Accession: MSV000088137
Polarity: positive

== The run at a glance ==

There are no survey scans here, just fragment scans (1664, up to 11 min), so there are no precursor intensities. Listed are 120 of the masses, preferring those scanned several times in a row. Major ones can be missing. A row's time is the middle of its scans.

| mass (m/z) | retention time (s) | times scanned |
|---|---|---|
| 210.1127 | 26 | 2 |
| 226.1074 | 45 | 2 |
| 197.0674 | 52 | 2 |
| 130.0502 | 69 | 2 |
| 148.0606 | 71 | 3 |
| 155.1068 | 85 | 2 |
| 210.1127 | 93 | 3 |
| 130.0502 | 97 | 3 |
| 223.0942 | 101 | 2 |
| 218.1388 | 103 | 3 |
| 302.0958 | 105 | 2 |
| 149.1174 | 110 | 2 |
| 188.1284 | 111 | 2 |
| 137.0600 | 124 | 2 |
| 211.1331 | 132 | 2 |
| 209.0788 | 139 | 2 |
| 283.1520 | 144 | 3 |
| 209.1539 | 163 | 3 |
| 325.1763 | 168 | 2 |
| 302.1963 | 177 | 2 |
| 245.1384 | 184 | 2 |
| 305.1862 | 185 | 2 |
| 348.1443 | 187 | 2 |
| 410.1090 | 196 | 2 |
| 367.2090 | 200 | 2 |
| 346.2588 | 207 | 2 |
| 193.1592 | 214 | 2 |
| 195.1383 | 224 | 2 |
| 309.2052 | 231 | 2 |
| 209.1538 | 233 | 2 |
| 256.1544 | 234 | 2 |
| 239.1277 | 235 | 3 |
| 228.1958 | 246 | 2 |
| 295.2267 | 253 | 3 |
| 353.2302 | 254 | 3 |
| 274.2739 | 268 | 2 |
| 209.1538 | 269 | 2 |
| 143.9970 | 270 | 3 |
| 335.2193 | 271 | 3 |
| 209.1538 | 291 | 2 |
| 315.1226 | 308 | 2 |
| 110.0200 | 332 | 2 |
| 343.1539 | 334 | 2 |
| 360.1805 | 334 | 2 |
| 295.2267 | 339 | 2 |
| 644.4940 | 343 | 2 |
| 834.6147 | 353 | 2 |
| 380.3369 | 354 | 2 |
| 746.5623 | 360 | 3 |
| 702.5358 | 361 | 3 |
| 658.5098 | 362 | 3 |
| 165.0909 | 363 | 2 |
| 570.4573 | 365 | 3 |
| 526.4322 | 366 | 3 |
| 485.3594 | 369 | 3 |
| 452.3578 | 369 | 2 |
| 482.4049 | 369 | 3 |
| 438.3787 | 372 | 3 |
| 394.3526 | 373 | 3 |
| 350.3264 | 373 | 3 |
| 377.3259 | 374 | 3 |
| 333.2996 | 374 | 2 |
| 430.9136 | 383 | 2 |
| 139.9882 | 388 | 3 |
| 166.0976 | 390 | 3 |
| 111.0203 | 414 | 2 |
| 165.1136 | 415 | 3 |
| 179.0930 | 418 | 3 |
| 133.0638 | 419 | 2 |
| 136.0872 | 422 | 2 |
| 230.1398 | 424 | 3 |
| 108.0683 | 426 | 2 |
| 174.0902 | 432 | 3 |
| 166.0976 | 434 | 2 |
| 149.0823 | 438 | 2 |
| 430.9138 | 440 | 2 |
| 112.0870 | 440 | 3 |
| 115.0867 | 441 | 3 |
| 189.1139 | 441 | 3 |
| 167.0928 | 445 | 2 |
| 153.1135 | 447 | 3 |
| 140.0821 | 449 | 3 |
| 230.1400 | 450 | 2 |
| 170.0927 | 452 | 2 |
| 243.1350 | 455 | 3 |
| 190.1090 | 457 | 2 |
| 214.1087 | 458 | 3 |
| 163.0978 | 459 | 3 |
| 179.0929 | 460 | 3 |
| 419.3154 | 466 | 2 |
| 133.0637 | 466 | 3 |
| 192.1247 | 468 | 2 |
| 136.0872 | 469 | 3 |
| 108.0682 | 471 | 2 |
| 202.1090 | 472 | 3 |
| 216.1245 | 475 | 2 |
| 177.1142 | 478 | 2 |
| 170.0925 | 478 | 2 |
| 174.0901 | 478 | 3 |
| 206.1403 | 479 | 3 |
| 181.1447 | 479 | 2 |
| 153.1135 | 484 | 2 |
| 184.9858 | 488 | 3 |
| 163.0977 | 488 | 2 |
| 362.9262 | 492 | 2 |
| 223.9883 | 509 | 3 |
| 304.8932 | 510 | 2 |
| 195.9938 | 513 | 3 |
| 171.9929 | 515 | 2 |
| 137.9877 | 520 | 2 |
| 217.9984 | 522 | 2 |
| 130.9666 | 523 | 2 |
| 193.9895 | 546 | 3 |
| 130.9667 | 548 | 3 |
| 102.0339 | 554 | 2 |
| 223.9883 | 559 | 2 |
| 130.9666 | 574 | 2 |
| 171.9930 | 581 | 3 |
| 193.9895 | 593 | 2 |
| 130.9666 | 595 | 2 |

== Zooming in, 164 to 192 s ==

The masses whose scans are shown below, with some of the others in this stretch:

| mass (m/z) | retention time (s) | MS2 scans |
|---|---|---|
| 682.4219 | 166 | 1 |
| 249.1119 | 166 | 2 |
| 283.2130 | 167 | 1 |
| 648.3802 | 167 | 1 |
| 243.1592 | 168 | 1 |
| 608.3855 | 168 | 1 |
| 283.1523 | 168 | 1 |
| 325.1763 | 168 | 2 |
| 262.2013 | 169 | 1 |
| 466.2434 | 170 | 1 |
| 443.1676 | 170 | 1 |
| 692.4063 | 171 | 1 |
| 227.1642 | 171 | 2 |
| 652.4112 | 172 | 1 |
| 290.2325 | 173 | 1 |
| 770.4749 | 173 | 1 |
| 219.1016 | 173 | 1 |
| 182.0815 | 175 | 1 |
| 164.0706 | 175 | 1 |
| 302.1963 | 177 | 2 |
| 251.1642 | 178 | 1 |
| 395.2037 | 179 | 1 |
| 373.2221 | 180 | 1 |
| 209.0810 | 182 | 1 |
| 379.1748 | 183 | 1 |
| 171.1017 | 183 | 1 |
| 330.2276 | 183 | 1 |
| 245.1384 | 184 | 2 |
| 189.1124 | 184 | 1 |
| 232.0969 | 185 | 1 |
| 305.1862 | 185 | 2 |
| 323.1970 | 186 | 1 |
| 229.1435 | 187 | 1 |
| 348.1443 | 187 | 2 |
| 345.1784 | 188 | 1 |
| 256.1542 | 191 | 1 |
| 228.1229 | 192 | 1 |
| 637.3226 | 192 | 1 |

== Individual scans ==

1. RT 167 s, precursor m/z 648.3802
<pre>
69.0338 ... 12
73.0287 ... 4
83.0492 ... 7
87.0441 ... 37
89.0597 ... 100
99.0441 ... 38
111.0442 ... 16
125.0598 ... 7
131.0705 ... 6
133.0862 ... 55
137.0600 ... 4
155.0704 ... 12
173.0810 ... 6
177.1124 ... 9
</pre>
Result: C28H58NO15+; most likely C28H54O15 as [M+NH4]+. No structure assigned.
Assigned peaks: m/z 69.0338 C4H5O+; m/z 73.0287 C3H5O2+; m/z 83.0492 C5H7O+; m/z 87.0441 C4H7O2+; m/z 89.0597 C4H9O2+; m/z 99.0441 C5H7O2+; m/z 111.0442 C6H7O2+; m/z 125.0598 C7H9O2+; m/z 131.0705 C6H11O3+; m/z 133.0862 C6H13O3+; m/z 137.0600 C8H9O2+; m/z 155.0704 C8H11O3+; m/z 173.0810 C8H13O4+; m/z 177.1124 C8H17O4+
Chance of each structure for C28H54O15 [M+NH4]+: OCCOCCOCCOCCOCCOCCOC1COC2C(OCCOCCOCCOCCOCCO)COC12 (in silico), p=0.14; something else, p=0.86

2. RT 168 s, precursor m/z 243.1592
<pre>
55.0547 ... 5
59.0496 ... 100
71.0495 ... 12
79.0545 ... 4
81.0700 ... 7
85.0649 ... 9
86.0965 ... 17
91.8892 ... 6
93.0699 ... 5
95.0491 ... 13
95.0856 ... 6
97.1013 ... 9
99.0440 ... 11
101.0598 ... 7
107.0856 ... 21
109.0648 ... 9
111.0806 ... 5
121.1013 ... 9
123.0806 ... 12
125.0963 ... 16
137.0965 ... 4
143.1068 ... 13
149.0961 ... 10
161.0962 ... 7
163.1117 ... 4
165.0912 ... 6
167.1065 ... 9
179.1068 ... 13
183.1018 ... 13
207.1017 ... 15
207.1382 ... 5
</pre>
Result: The ion is best explained as C13H23O4+.
Assigned peaks: m/z 55.0547 C4H7+; m/z 59.0496 C3H7O+; m/z 71.0495 C4H7O+; m/z 79.0545 C6H7+; m/z 81.0700 C6H9+; m/z 85.0649 C5H9O+; m/z 93.0699 C7H9+; m/z 95.0491 C6H7O+; m/z 95.0856 C7H11+; m/z 97.1013 C7H13+; m/z 99.0440 C5H7O2+; m/z 101.0598 C5H9O2+; m/z 107.0856 C8H11+; m/z 109.0648 C7H9O+; m/z 111.0806 C7H11O+; m/z 121.1013 C9H13+; m/z 123.0806 C8H11O+; m/z 125.0963 C8H13O+; m/z 137.0965 C9H13O+; m/z 143.1068 C8H15O2+; m/z 149.0961 C10H13O+; m/z 161.0962 C11H13O+; m/z 163.1117 C11H15O+; m/z 165.0912 C10H13O2+; m/z 167.1065 C10H15O2+ loss of C3H8O2; m/z 179.1068 C11H15O2+; m/z 183.1018 C10H15O3+ loss of C3H8O; m/z 207.1382 C13H19O2+ loss of 2 H2O

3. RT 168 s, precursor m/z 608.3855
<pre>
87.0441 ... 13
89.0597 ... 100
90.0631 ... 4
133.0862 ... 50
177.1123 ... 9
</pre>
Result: C26H54O14, [M+NH4]+: HO-PEG13-OH or an isomer (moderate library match). OCCOCCOCCOCCOCCOCCOCCOCCOCCOCCOCCOCCOCCO.
Assigned peaks: m/z 87.0441 C4H7O2+; m/z 89.0597 C4H9O2+; m/z 133.0862 C6H13O3+; m/z 177.1123 C8H17O4+

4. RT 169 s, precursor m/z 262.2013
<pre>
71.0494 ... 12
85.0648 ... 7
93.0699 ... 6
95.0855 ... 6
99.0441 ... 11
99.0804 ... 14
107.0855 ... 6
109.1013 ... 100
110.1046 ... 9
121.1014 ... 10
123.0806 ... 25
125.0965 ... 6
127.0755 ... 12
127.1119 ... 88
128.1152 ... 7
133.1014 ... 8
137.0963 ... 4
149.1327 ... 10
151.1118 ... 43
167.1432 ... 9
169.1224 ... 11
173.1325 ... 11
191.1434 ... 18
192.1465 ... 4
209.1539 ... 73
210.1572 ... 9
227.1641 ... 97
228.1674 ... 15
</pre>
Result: C13H28NO4+; most likely C13H24O4 as [M+NH4]+. No structure assigned.
Assigned peaks: m/z 71.0494 C4H7O+; m/z 85.0648 C5H9O+; m/z 93.0699 C7H9+; m/z 95.0855 C7H11+; m/z 99.0441 C5H7O2+; m/z 99.0804 C6H11O+; m/z 107.0855 C8H11+; m/z 109.1013 C8H13+; m/z 121.1014 C9H13+; m/z 123.0806 C8H11O+; m/z 125.0965 C8H13O+; m/z 127.0755 C7H11O2+; m/z 127.1119 C8H15O+; m/z 133.1014 C10H13+; m/z 137.0963 C9H13O+; m/z 149.1327 C11H17+; m/z 151.1118 C10H15O+; m/z 167.1432 C11H19O+; m/z 169.1224 C10H17O2+; m/z 173.1325 C13H17+; m/z 191.1434 C13H19O+; m/z 209.1539 C13H21O2+ loss of 2 H2O + NH3; m/z 227.1641 C13H23O3+ loss of H2O + NH3
Chance of each structure for C13H24O4 [M+NH4]+: CC(=O)CCC(O)C1(C)CCC(C(C)(C)O)O1, p=0.11; something else, p=0.89

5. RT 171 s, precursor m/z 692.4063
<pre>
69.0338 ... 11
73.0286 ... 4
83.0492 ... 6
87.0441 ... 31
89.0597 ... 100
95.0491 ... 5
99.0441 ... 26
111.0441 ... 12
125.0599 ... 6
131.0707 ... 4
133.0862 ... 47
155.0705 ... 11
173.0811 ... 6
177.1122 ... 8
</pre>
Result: C30H62NO16+; most likely C30H58O16 as [M+NH4]+. No structure assigned.
Assigned peaks: m/z 69.0338 C4H5O+; m/z 73.0286 C3H5O2+; m/z 83.0492 C5H7O+; m/z 87.0441 C4H7O2+; m/z 89.0597 C4H9O2+; m/z 95.0491 C6H7O+; m/z 99.0441 C5H7O2+; m/z 111.0441 C6H7O2+; m/z 125.0599 C7H9O2+; m/z 131.0707 C6H11O3+; m/z 133.0862 C6H13O3+; m/z 155.0705 C8H11O3+; m/z 173.0811 C8H13O4+; m/z 177.1122 C8H17O4+

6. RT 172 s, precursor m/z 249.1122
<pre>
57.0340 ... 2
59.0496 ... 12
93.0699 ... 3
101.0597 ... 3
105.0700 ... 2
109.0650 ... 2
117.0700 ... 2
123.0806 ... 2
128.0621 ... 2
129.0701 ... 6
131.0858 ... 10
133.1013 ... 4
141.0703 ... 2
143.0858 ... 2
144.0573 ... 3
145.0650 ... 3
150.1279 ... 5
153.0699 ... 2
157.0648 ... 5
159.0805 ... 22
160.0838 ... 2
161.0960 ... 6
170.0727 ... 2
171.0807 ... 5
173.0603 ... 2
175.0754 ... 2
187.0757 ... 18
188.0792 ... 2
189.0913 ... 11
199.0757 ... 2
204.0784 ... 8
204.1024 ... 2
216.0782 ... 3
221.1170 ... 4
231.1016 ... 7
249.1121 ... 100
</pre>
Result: Composition C14H17O4+; not identified further.
Assigned peaks: m/z 57.0340 C3H5O+; m/z 59.0496 C3H7O+; m/z 93.0699 C7H9+; m/z 101.0597 C5H9O2+; m/z 105.0700 C8H9+; m/z 109.0650 C7H9O+; m/z 117.0700 C9H9+; m/z 123.0806 C8H11O+; m/z 129.0701 C10H9+; m/z 131.0858 C10H11+; m/z 133.1013 C10H13+; m/z 141.0703 C11H9+; m/z 143.0858 C11H11+; m/z 144.0573 C10H8O+•; m/z 145.0650 C10H9O+; m/z 153.0699 C12H9+; m/z 157.0648 C11H9O+ loss of C3H8O3; m/z 159.0805 C11H11O+ loss of C3H6O3; m/z 161.0960 C11H13O+ loss of C3H4O3; m/z 171.0807 C12H11O+ loss of C2H6O3; m/z 173.0603 C11H9O2+ loss of C3H8O2; m/z 175.0754 C11H11O2+ loss of C3H6O2; m/z 187.0757 C12H11O2+ loss of C2H6O2; m/z 189.0913 C12H13O2+ loss of C2H4O2; m/z 199.0757 C13H11O2+; m/z 204.0784 C12H12O3+•; m/z 216.0782 C13H12O3+•; m/z 221.1170 C13H17O3+ loss of CO; m/z 231.1016 C14H15O3+ loss of H2O; m/z 249.1121 C14H17O4+ precursor

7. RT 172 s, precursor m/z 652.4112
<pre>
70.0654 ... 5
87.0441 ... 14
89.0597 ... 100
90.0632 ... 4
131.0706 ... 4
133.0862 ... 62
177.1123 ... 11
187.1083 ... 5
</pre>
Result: Level 3: C28H58O15 | [M+NH4]+ | HO-PEG14-OH or isomer | OCCOCCOCCOCCOCCOCCOCCOCCOCCOCCOCCOCCOCCOCCO.
Assigned peaks: m/z 87.0441 C4H7O2+; m/z 89.0597 C4H9O2+; m/z 131.0706 C6H11O3+; m/z 133.0862 C6H13O3+; m/z 177.1123 C8H17O4+

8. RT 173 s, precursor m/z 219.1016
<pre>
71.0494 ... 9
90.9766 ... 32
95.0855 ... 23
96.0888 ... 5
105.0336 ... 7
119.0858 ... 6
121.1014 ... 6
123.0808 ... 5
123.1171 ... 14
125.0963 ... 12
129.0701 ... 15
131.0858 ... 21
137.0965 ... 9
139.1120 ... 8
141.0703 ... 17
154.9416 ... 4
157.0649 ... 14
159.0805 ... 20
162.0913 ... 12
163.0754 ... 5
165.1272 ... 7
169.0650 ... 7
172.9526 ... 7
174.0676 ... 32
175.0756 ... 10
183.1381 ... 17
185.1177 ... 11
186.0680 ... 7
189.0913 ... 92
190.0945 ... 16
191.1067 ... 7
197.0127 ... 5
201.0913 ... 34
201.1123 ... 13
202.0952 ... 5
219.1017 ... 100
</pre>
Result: Composition C13H15O3+; not identified further.
Assigned peaks: m/z 71.0494 C4H7O+; m/z 95.0855 C7H11+; m/z 105.0336 C7H5O+; m/z 119.0858 C9H11+; m/z 121.1014 C9H13+ loss of C4H2O3; m/z 123.0808 C8H11O+ loss of C5H4O2; m/z 129.0701 C10H9+ loss of C3H6O3; m/z 131.0858 C10H11+ loss of C3H4O3; m/z 137.0965 C9H13O+ loss of C4H2O2; m/z 141.0703 C11H9+ loss of C2H6O3; m/z 157.0649 C11H9O+ loss of C2H6O2; m/z 159.0805 C11H11O+ loss of C2H4O2; m/z 163.0754 C10H11O2+ loss of C3H4O; m/z 169.0650 C12H9O+; m/z 174.0676 C11H10O2+•; m/z 175.0756 C11H11O2+ loss of C2H4O; m/z 189.0913 C12H13O2+ loss of CH2O; m/z 191.1067 C12H15O2+ loss of CO; m/z 201.0913 C13H13O2+ loss of H2O; m/z 219.1017 C13H15O3+ precursor

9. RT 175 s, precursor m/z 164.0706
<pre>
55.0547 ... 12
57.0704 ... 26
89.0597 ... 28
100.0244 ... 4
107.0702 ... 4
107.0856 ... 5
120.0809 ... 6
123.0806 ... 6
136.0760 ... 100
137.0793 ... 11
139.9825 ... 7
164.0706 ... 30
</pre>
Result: Composition C9H10NO2+; not identified further.
Assigned peaks: m/z 55.0547 C4H7+; m/z 120.0809 C8H10N+ loss of CO2; m/z 136.0760 C8H10NO+ loss of CO; m/z 164.0706 C9H10NO2+ precursor
Chance of each structure for C9H11NO3 [M+H-H2O]+: Tyrosine, NC(Cc1ccc(O)cc1)C(=O)O, p=0.15; something else, p=0.85

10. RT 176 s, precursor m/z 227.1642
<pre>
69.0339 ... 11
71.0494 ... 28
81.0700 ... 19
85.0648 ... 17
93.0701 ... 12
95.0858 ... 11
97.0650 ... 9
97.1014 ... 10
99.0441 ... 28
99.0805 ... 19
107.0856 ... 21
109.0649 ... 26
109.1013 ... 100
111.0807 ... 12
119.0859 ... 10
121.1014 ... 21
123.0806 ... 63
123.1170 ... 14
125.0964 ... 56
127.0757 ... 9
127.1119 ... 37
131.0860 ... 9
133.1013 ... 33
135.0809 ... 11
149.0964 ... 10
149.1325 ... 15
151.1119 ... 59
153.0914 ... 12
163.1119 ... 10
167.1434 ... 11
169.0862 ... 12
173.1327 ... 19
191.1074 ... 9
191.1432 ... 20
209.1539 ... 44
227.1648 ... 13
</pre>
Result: Comes out with scan 4, and the two masses fit one molecule, C13H24O4, as [M+NH4]+ there and [M+H-H2O]+ here. The ion is then C13H23O3+.
Assigned peaks: m/z 69.0339 C4H5O+; m/z 71.0494 C4H7O+; m/z 81.0700 C6H9+; m/z 85.0648 C5H9O+; m/z 93.0701 C7H9+; m/z 95.0858 C7H11+; m/z 97.0650 C6H9O+; m/z 97.1014 C7H13+; m/z 99.0441 C5H7O2+; m/z 99.0805 C6H11O+; m/z 107.0856 C8H11+; m/z 109.0649 C7H9O+; m/z 109.1013 C8H13+; m/z 111.0807 C7H11O+; m/z 119.0859 C9H11+; m/z 121.1014 C9H13+; m/z 123.0806 C8H11O+; m/z 123.1170 C9H15+; m/z 125.0964 C8H13O+; m/z 127.0757 C7H11O2+; m/z 127.1119 C8H15O+; m/z 131.0860 C10H11+; m/z 133.1013 C10H13+; m/z 149.0964 C10H13O+; m/z 149.1325 C11H17+ loss of C2H6O3; m/z 151.1119 C10H15O+ loss of C3H8O2; m/z 153.0914 C9H13O2+ loss of C4H10O; m/z 163.1119 C11H15O+; m/z 167.1434 C11H19O+ loss of C2H4O2; m/z 169.0862 C9H13O3+ loss of C4H10; m/z 173.1327 C13H17+ loss of 3 H2O; m/z 191.1432 C13H19O+ loss of 2 H2O; m/z 209.1539 C13H21O2+ loss of H2O; m/z 227.1648 C13H23O3+ precursor

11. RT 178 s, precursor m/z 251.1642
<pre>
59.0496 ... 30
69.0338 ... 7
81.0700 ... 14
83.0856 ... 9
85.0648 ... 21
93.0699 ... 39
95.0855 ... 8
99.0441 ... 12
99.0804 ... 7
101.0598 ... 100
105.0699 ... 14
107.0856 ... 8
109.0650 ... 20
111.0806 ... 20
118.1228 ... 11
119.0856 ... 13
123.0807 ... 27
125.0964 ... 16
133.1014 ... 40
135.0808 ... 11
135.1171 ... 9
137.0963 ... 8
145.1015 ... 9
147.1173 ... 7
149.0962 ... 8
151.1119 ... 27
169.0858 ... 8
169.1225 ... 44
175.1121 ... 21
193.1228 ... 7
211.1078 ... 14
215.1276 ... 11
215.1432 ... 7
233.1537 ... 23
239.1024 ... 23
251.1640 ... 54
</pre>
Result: Composition C15H23O3+; not identified further.
Assigned peaks: m/z 59.0496 C3H7O+; m/z 69.0338 C4H5O+; m/z 81.0700 C6H9+; m/z 83.0856 C6H11+; m/z 85.0648 C5H9O+; m/z 93.0699 C7H9+; m/z 95.0855 C7H11+; m/z 99.0441 C5H7O2+; m/z 99.0804 C6H11O+; m/z 101.0598 C5H9O2+; m/z 105.0699 C8H9+; m/z 107.0856 C8H11+; m/z 109.0650 C7H9O+; m/z 111.0806 C7H11O+; m/z 119.0856 C9H11+; m/z 123.0807 C8H11O+; m/z 125.0964 C8H13O+; m/z 133.1014 C10H13+; m/z 135.0808 C9H11O+; m/z 135.1171 C10H15+; m/z 137.0963 C9H13O+; m/z 145.1015 C11H13+; m/z 147.1173 C11H15+; m/z 149.0962 C10H13O+; m/z 151.1119 C10H15O+; m/z 169.0858 C9H13O3+ loss of C6H10; m/z 169.1225 C10H17O2+ loss of C5H6O; m/z 175.1121 C12H15O+ loss of C3H8O2; m/z 193.1228 C12H17O2+ loss of C3H6O; m/z 215.1432 C15H19O+ loss of 2 H2O; m/z 233.1537 C15H21O2+ loss of H2O; m/z 251.1640 C15H23O3+ precursor

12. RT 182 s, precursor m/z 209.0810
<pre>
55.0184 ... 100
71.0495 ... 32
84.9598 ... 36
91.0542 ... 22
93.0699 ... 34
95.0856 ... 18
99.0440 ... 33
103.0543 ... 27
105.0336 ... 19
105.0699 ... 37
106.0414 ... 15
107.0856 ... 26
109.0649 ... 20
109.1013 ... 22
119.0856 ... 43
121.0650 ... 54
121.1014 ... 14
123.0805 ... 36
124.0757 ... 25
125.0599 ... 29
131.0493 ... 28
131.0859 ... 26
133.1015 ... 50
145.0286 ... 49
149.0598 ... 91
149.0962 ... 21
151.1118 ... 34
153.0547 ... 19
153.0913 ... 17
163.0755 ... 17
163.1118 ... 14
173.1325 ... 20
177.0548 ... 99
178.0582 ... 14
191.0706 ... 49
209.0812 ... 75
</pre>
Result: Composition C11H13O4+; not identified further.
Assigned peaks: m/z 55.0184 C3H3O+; m/z 71.0495 C4H7O+; m/z 91.0542 C7H7+; m/z 93.0699 C7H9+; m/z 95.0856 C7H11+; m/z 99.0440 C5H7O2+; m/z 103.0543 C8H7+; m/z 105.0336 C7H5O+; m/z 105.0699 C8H9+; m/z 106.0414 C7H6O+•; m/z 107.0856 C8H11+; m/z 109.0649 C7H9O+; m/z 109.1013 C8H13+ loss of C3O4; m/z 119.0856 C9H11+ loss of C2H2O4; m/z 121.0650 C8H9O+ loss of C3H4O3; m/z 121.1014 C9H13+ loss of C2O4; m/z 123.0805 C8H11O+ loss of C3H2O3; m/z 125.0599 C7H9O2+ loss of C4H4O2; m/z 131.0493 C9H7O+ loss of C2H6O3; m/z 131.0859 C10H11+ loss of CH2O4; m/z 145.0286 C9H5O2+; m/z 149.0598 C9H9O2+ loss of C2H4O2; m/z 153.0547 C8H9O3+ loss of C3H4O; m/z 153.0913 C9H13O2+ loss of C2O2; m/z 163.0755 C10H11O2+ loss of CH2O2; m/z 177.0548 C10H9O3+ loss of CH4O; m/z 191.0706 C11H11O3+ loss of H2O; m/z 209.0812 C11H13O4+ precursor

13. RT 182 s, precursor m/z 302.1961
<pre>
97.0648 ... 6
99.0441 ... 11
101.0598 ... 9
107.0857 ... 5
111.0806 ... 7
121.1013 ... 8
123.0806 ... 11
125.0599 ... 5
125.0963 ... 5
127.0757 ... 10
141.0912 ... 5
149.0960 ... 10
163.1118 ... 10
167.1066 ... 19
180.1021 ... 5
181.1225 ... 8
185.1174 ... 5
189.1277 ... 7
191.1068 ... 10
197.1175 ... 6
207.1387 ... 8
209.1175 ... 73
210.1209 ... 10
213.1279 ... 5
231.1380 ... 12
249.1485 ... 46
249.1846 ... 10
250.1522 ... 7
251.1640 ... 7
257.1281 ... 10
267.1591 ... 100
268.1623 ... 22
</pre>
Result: C15H28NO5+; most likely C15H24O5 as [M+NH4]+. No structure assigned.
Assigned peaks: m/z 97.0648 C6H9O+; m/z 99.0441 C5H7O2+; m/z 101.0598 C5H9O2+; m/z 107.0857 C8H11+; m/z 111.0806 C7H11O+; m/z 121.1013 C9H13+; m/z 123.0806 C8H11O+; m/z 125.0599 C7H9O2+; m/z 125.0963 C8H13O+; m/z 127.0757 C7H11O2+; m/z 141.0912 C8H13O2+; m/z 149.0960 C10H13O+; m/z 163.1118 C11H15O+; m/z 167.1066 C10H15O2+; m/z 181.1225 C11H17O2+; m/z 185.1174 C10H17O3+; m/z 189.1277 C13H17O+; m/z 191.1068 C12H15O2+; m/z 197.1175 C11H17O3+; m/z 207.1387 C13H19O2+; m/z 209.1175 C12H17O3+; m/z 213.1279 C15H17O+; m/z 231.1380 C15H19O2+; m/z 249.1485 C15H21O3+ loss of 2 H2O + NH3; m/z 267.1591 C15H23O4+ loss of H2O + NH3

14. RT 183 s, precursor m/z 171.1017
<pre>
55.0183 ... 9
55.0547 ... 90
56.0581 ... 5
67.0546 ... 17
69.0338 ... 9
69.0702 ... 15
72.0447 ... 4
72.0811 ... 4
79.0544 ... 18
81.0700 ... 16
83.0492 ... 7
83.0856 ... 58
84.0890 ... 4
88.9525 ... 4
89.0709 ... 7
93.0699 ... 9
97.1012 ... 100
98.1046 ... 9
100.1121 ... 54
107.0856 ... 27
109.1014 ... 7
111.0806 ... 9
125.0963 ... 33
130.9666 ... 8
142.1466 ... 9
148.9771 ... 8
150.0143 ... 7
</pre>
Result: C9H15O3+; most likely C9H14O3 as [M+H]+. No structure assigned.
Assigned peaks: m/z 55.0183 C3H3O+; m/z 55.0547 C4H7+; m/z 67.0546 C5H7+; m/z 69.0338 C4H5O+; m/z 69.0702 C5H9+; m/z 79.0544 C6H7+ loss of C3H8O3; m/z 81.0700 C6H9+ loss of C3H6O3; m/z 83.0492 C5H7O+ loss of C4H8O2; m/z 83.0856 C6H11+ loss of C3H4O3; m/z 93.0699 C7H9+ loss of C2H6O3; m/z 97.1012 C7H13+ loss of C2H2O3; m/z 107.0856 C8H11+ loss of CH2O2 + H2O; m/z 109.1014 C8H13+ loss of CH2O3; m/z 111.0806 C7H11O+ loss of C2H4O2; m/z 125.0963 C8H13O+ loss of CH2O2

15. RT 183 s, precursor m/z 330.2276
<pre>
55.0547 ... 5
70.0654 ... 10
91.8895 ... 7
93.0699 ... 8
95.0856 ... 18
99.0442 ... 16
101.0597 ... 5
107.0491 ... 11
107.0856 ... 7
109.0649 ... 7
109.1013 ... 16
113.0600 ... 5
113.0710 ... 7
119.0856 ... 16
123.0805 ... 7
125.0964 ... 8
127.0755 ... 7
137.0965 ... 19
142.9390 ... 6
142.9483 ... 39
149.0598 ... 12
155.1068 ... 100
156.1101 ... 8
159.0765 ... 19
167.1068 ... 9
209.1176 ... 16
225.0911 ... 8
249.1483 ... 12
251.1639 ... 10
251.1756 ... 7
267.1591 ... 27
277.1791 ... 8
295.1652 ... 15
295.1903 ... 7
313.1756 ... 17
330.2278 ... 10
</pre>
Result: C17H32NO5+; most likely C17H28O5 as [M+NH4]+. No structure assigned.
Assigned peaks: m/z 55.0547 C4H7+; m/z 93.0699 C7H9+; m/z 95.0856 C7H11+; m/z 99.0442 C5H7O2+; m/z 101.0597 C5H9O2+; m/z 107.0491 C7H7O+; m/z 107.0856 C8H11+; m/z 109.0649 C7H9O+; m/z 109.1013 C8H13+; m/z 113.0600 C6H9O2+; m/z 119.0856 C9H11+; m/z 123.0805 C8H11O+; m/z 125.0964 C8H13O+; m/z 127.0755 C7H11O2+; m/z 137.0965 C9H13O+; m/z 149.0598 C9H9O2+; m/z 155.1068 C9H15O2+; m/z 167.1068 C10H15O2+; m/z 249.1483 C15H21O3+; m/z 251.1639 C15H23O3+; m/z 267.1591 C15H23O4+; m/z 277.1791 C17H25O3+ loss of 2 H2O + NH3; m/z 295.1903 C17H27O4+ loss of H2O + NH3; m/z 330.2278 C17H32NO5+ precursor

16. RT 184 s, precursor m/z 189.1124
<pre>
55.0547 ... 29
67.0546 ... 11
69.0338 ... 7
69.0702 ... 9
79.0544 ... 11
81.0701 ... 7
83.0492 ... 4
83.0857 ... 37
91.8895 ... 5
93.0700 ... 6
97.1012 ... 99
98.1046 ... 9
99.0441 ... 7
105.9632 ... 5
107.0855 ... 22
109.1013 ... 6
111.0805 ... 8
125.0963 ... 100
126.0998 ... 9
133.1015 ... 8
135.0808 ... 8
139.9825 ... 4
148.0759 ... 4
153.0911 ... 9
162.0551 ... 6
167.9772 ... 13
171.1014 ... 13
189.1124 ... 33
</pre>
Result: [M+H]+ of Azelaic acid (C9H16O4); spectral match. O=C(O)CCCCCCCC(=O)O Shorthand FA 9:1;O2. A positional isomer or stereoisomer could give the same spectrum.
Assigned peaks: m/z 55.0547 C4H7+; m/z 67.0546 C5H7+; m/z 69.0338 C4H5O+; m/z 69.0702 C5H9+; m/z 79.0544 C6H7+; m/z 81.0701 C6H9+; m/z 83.0492 C5H7O+; m/z 83.0857 C6H11+; m/z 93.0700 C7H9+; m/z 97.1012 C7H13+ loss of C2H4O4; m/z 107.0855 C8H11+; m/z 109.1013 C8H13+ loss of CH4O4; m/z 111.0805 C7H11O+ loss of C2H6O3; m/z 125.0963 C8H13O+ loss of CH2O2 + H2O; m/z 135.0808 C9H11O+ loss of 3 H2O; m/z 153.0911 C9H13O2+ loss of 2 H2O; m/z 171.1014 C9H15O3+ loss of H2O; m/z 189.1124 C9H17O4+ precursor

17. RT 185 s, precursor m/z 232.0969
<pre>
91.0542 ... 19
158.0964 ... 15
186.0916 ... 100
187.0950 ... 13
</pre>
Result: C13H14NO3+; most likely C13H13NO3 as [M+H]+. No structure assigned.
Assigned peaks: m/z 91.0542 C7H7+; m/z 158.0964 C11H12N+ loss of C2H2O3; m/z 186.0916 C12H12NO+ loss of CH2O2

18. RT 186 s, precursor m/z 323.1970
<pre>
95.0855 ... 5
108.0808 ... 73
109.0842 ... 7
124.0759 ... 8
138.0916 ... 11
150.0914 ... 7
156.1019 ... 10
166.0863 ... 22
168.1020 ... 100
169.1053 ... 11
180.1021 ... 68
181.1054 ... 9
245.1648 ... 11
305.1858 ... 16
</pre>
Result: Tentative composition C17H27N2O4+.
Assigned peaks: m/z 95.0855 C7H11+; m/z 108.0808 C7H10N+; m/z 124.0759 C7H10NO+; m/z 138.0916 C8H12NO+; m/z 150.0914 C9H12NO+; m/z 156.1019 C8H14NO2+; m/z 166.0863 C9H12NO2+; m/z 168.1020 C9H14NO2+; m/z 180.1021 C10H14NO2+; m/z 245.1648 C15H21N2O+ loss of C2H6O3; m/z 305.1858 C17H25N2O3+ loss of H2O

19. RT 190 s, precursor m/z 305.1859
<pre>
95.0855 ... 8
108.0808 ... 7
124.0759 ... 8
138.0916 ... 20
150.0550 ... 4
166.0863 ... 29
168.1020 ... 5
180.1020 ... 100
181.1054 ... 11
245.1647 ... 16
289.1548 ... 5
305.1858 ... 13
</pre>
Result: Composition C17H25N2O3+; not identified further.
Assigned peaks: m/z 95.0855 C7H11+; m/z 108.0808 C7H10N+; m/z 124.0759 C7H10NO+; m/z 138.0916 C8H12NO+; m/z 150.0550 C8H8NO2+; m/z 166.0863 C9H12NO2+; m/z 168.1020 C9H14NO2+; m/z 180.1020 C10H14NO2+; m/z 245.1647 C15H21N2O+ loss of C2H4O2; m/z 289.1548 C16H21N2O3+ loss of CH4; m/z 305.1858 C17H25N2O3+ precursor

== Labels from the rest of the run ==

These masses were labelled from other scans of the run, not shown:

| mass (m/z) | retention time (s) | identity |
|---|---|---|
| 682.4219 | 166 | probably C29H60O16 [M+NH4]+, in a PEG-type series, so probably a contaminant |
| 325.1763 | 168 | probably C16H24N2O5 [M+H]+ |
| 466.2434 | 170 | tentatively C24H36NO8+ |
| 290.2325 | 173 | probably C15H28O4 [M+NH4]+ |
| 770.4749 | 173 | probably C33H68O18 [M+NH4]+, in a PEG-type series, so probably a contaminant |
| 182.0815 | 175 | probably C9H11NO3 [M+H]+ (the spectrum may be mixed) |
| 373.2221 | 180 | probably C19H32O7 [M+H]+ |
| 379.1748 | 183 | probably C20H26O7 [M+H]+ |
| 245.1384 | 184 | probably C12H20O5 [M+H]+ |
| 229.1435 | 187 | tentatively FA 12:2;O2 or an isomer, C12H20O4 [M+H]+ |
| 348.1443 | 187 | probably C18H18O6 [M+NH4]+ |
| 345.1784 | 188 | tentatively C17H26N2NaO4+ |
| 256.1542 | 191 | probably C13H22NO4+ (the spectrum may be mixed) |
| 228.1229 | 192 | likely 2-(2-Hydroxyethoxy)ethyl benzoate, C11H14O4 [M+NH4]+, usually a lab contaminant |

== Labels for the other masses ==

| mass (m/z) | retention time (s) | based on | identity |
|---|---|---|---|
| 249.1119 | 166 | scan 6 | C14H17O4+ |
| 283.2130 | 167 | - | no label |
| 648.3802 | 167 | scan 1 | probably C28H54O15 [M+NH4]+, in a PEG-type series, so probably a contaminant |
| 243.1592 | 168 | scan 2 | C13H23O4+ |
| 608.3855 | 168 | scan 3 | tentatively HO-PEG13-OH or an isomer, C26H54O14 [M+NH4]+, usually a lab contaminant |
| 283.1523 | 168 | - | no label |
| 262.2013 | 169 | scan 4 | probably C13H24O4 [M+NH4]+ |
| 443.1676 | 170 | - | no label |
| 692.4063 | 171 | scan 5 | probably C30H58O16 [M+NH4]+, in a PEG-type series, so probably a contaminant |
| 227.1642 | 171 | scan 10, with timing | probably [M+H-H2O]+ of the molecule that gives 262.2013 (C13H24O4) |
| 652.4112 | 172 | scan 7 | tentatively HO-PEG14-OH or an isomer, C28H58O15 [M+NH4]+, usually a lab contaminant |
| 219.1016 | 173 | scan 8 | C13H15O3+ |
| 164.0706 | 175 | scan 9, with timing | probably [M+H-H2O]+ of the molecule that gives 182.0815 (C9H11NO3) |
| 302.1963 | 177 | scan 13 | probably C15H24O5 [M+NH4]+ |
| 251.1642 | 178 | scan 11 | C15H23O3+ |
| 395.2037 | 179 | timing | probably [M+Na]+ of the molecule that gives 373.2221 (C19H32O7) |
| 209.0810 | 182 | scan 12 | C11H13O4+ |
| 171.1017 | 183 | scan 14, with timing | probably [M+H-H2O]+ of the molecule that gives 189.1124 (putatively Azelaic acid) |
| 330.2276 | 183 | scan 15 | probably C17H28O5 [M+NH4]+ |
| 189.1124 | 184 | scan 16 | putatively Azelaic acid, C9H16O4 [M+H]+ |
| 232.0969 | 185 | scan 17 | probably C13H13NO3 [M+H]+ |
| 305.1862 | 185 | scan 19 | C17H25N2O3+ |
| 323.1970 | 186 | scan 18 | tentatively C17H27N2O4+ |
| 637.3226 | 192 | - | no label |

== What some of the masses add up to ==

- At 169 s, 2 masses probably come from one molecule, C13H24O4: 262.2013 [M+NH4]+ and 227.1642 [M+H-H2O]+.
- At 175 s, 2 masses probably come from one molecule, C9H11NO3: 182.0815 [M+H]+ and 164.0706 [M+H-H2O]+.
- At 180 s, 2 masses probably come from one molecule, C19H32O7: 373.2221 [M+H]+ and 395.2037 [M+Na]+.
- At 184 s, 2 masses probably come from one molecule, putatively Azelaic acid (C9H16O4): 189.1124 [M+H]+ and 171.1017 [M+H-H2O]+.